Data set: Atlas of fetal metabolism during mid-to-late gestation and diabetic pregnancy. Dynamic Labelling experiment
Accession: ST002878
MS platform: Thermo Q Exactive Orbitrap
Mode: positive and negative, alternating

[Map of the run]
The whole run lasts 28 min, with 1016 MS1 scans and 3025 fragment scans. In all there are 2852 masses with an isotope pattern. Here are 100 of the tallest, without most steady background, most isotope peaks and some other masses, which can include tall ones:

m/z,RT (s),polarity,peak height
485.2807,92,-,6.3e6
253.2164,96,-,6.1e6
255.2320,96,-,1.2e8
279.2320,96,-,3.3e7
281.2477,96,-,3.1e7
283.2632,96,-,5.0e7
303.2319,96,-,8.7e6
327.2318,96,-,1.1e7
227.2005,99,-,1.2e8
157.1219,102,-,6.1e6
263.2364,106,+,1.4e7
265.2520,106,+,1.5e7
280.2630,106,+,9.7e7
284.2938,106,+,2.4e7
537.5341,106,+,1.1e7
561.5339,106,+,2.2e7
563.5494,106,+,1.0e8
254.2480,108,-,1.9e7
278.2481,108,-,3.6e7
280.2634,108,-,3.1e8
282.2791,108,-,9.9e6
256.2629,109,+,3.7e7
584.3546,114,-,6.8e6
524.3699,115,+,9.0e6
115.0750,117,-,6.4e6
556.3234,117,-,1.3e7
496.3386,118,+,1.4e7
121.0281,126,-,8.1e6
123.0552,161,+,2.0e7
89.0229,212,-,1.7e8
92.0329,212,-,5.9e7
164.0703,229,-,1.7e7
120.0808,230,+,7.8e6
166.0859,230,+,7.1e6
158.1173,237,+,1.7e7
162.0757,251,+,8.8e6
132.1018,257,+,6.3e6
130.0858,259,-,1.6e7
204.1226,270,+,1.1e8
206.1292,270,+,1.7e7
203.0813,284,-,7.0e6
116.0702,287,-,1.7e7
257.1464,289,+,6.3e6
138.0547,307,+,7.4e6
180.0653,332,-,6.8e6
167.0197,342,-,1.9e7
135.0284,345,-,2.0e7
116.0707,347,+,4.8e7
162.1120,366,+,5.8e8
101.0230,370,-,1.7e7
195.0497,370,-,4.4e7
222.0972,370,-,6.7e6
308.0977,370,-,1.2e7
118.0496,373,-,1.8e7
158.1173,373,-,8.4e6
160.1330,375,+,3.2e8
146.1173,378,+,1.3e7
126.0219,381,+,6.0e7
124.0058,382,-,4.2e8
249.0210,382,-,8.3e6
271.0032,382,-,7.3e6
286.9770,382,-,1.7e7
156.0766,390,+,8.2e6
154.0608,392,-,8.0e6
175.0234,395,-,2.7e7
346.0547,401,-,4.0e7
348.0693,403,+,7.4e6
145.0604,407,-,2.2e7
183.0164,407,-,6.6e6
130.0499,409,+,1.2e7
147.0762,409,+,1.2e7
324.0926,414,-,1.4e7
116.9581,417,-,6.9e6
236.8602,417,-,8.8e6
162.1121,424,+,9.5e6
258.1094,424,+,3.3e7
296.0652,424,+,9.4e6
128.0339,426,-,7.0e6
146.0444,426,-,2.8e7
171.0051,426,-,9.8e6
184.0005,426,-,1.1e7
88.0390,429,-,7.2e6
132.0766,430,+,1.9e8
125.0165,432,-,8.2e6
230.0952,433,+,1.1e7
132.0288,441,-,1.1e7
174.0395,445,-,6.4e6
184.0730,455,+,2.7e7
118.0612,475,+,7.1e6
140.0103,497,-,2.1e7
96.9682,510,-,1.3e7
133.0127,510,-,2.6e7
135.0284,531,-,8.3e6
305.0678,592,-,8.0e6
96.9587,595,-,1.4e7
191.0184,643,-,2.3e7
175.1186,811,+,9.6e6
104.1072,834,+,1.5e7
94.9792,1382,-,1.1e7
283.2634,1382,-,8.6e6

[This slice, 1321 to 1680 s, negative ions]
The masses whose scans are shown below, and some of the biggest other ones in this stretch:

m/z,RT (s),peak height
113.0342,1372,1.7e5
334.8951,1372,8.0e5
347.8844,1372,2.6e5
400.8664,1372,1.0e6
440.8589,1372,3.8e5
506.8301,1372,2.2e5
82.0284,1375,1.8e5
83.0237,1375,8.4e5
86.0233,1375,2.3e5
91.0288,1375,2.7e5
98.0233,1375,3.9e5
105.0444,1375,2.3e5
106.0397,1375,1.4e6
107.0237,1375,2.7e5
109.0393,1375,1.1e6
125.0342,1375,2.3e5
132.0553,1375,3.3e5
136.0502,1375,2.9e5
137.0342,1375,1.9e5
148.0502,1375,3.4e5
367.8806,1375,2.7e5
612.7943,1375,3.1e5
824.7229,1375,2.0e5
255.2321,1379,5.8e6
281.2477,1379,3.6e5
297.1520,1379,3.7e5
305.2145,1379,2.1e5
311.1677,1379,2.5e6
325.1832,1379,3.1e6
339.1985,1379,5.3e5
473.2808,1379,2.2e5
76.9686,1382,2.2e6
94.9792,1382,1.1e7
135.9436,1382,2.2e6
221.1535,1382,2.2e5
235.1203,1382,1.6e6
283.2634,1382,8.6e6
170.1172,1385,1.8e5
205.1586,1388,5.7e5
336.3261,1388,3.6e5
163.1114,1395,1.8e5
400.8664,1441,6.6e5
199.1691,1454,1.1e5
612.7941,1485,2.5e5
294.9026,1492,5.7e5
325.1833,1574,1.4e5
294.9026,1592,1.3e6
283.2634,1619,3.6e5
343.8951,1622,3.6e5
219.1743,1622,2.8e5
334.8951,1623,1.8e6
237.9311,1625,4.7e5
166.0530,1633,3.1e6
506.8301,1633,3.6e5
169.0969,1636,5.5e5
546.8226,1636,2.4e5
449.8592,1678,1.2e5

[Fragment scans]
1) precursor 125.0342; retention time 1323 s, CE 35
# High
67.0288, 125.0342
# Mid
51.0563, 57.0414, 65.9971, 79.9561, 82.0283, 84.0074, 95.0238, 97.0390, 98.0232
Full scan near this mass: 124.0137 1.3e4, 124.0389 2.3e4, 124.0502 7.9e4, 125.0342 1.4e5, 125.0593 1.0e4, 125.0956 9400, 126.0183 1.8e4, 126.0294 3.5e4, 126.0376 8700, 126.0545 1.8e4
Mass differences fit HCN to 98.0232, CO to 97.0390, CH2O to 95.0238, HNCO to 82.0283.

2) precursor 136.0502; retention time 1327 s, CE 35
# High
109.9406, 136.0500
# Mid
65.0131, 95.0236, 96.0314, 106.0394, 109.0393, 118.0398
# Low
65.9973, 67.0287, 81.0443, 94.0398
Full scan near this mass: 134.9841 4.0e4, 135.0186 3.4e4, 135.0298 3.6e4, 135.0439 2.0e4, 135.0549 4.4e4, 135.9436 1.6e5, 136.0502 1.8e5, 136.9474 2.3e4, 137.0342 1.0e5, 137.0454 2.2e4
No confident match or formula. The spectrum may be mixed.

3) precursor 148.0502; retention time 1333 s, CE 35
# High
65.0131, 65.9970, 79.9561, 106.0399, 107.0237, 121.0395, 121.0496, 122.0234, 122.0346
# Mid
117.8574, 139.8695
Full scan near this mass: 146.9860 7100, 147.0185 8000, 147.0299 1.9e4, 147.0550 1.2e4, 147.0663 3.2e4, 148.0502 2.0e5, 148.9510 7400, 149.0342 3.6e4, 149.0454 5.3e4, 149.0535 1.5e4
Mass differences fit HCN to 121.0395, C2H2O to 106.0399.

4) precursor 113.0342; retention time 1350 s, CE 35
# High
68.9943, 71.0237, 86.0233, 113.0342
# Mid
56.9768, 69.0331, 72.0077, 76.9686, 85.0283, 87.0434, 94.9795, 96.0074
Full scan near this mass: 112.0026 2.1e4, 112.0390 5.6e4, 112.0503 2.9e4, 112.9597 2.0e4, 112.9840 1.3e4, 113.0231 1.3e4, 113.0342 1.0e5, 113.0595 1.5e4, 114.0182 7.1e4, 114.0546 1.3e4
Mass differences fit NH3 to 96.0074, HCN to 86.0233, C2H2O to 71.0237.

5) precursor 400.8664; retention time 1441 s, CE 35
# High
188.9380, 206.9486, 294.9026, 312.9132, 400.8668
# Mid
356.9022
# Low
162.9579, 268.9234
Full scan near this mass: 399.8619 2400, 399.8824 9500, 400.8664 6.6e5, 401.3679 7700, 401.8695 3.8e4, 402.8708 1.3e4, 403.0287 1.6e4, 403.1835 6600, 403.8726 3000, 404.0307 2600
Reads as inorganic or metal-containing ion. Confidence 0.80.

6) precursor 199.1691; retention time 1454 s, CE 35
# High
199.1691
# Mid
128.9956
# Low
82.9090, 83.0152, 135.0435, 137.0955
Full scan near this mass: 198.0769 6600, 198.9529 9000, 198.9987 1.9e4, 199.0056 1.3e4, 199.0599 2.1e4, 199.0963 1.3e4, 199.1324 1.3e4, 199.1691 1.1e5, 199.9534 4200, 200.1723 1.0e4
Tentative composition C12H23O2-.

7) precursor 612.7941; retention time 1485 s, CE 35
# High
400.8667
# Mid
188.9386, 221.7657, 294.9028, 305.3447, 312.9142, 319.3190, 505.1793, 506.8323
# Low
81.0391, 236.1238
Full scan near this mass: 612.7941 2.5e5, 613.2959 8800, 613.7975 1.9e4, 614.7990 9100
Reads as inorganic or metal-containing ion. Confidence 0.80.

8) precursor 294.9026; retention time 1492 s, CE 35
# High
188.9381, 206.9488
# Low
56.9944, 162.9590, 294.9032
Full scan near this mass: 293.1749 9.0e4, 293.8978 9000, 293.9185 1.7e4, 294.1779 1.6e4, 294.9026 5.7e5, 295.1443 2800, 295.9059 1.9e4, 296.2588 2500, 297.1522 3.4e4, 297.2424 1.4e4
Reads as inorganic or metal-containing ion. Confidence 0.80.

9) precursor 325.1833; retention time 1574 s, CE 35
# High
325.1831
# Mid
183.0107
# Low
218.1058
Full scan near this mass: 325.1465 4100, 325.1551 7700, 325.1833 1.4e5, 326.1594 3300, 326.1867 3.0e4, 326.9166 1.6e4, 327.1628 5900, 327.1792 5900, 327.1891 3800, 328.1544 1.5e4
Tentative composition C18H29O3S-. A better scan would help confirm this.

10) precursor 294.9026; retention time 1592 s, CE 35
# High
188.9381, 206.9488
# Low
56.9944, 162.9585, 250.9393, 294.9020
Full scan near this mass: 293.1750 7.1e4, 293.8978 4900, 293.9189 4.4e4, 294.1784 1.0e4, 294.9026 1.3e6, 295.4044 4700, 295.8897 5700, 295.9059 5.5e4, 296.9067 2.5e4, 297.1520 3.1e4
Reads as inorganic or metal-containing ion. Confidence 0.80.

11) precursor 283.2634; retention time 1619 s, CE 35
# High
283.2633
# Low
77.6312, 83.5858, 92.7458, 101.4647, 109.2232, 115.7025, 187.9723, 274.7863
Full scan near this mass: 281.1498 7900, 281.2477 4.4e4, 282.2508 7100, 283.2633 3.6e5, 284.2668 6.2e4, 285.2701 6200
Tentative composition C18H35O2-. A better scan would help confirm this.

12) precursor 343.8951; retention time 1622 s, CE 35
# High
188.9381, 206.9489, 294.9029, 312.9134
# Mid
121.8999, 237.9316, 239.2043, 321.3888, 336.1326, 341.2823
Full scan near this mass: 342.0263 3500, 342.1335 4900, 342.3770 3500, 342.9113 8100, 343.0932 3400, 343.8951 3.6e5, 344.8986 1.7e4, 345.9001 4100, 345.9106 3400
Reads as inorganic or metal-containing ion. Confidence 0.80.

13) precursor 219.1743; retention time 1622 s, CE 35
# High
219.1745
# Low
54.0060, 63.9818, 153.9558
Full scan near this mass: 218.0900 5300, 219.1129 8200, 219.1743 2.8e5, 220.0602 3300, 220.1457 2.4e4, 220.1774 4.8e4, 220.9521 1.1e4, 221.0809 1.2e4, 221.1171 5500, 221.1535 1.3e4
Tentative composition C15H23O-.

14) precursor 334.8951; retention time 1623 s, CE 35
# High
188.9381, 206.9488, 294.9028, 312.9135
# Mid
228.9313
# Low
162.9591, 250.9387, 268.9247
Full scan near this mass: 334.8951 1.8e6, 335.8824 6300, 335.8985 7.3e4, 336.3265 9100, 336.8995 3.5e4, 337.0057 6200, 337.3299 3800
Reads as inorganic or metal-containing ion. Confidence 0.80.

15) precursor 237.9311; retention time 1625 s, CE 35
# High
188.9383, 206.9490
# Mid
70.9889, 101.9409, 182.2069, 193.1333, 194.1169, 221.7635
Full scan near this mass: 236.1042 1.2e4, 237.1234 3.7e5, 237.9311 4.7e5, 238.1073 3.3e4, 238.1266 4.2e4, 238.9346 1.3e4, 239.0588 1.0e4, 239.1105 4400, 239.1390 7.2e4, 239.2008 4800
Reads as inorganic or metal-containing ion. Confidence 0.80.

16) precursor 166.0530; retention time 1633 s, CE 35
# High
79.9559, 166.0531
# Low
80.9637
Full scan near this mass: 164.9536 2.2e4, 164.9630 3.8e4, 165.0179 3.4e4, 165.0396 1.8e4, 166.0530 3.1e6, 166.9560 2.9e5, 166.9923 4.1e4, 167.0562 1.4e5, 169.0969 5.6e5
Reads as inorganic or metal-containing ion. A better scan would help confirm this. Confidence 0.78.

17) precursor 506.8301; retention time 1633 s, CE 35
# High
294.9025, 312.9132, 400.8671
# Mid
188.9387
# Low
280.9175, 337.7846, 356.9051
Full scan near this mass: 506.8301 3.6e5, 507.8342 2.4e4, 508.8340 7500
Reads as inorganic or metal-containing ion. Confidence 0.80.

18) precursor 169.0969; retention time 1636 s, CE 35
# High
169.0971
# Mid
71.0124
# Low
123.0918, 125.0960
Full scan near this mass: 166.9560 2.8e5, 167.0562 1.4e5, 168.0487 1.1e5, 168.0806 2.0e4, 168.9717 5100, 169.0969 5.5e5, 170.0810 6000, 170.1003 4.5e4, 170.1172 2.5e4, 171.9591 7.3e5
Ion formula C8H13N2O2-; adduct and structure open. A better scan would help confirm this.

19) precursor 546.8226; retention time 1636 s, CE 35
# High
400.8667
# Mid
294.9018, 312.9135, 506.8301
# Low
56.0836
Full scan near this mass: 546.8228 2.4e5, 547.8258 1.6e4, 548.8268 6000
Reads as inorganic or metal-containing ion. Confidence 0.80.

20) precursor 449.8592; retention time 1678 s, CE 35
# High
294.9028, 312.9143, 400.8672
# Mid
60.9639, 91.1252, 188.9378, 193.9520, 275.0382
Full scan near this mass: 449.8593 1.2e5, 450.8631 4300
Reads as inorganic or metal-containing ion. Confidence 0.80.

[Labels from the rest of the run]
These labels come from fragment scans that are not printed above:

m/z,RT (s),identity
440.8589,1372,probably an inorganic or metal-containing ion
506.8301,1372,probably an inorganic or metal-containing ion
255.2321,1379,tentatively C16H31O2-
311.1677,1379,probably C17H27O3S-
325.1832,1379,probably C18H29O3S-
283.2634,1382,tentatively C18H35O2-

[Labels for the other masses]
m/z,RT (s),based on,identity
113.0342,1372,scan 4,no label
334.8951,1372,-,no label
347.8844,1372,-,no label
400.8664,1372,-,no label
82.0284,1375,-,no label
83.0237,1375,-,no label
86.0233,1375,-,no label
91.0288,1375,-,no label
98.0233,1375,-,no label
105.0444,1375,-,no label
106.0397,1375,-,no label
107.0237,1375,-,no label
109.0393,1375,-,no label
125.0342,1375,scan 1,no label
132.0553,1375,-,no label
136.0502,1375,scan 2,no label
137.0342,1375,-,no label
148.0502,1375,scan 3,no label
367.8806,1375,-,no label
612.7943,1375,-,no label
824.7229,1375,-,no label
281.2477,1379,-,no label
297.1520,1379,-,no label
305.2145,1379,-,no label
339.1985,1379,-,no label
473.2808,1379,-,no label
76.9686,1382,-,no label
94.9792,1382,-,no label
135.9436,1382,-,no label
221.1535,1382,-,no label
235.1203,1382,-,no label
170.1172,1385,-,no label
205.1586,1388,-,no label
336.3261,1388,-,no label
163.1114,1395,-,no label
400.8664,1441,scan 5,probably an inorganic or metal-containing ion
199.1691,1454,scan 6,tentatively C12H23O2-
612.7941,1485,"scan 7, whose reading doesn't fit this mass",no label
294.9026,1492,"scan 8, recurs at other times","probably an inorganic or metal-containing ion (perhaps background, or a peak's tail)"
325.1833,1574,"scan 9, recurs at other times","tentatively C18H29O3S- (perhaps background, or a peak's tail)"
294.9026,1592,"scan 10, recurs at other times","probably an inorganic or metal-containing ion (perhaps background, or a peak's tail)"
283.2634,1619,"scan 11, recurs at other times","tentatively C18H35O2- (perhaps background, or a peak's tail)"
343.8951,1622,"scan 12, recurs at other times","probably an inorganic or metal-containing ion (perhaps background, or a peak's tail)"
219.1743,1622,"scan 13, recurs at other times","tentatively C15H23O- (perhaps background, or a peak's tail)"
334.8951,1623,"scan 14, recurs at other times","probably an inorganic or metal-containing ion (perhaps background, or a peak's tail)"
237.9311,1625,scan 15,probably an inorganic or metal-containing ion
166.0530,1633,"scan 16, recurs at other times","probably an inorganic or metal-containing ion (perhaps background, or a peak's tail)"
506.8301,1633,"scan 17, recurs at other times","probably an inorganic or metal-containing ion (perhaps background, or a peak's tail)"
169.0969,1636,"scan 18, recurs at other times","probably C8H13N2O2- (perhaps background, or a peak's tail)"
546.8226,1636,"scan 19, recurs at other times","probably an inorganic or metal-containing ion (perhaps background, or a peak's tail)"
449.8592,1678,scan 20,probably an inorganic or metal-containing ion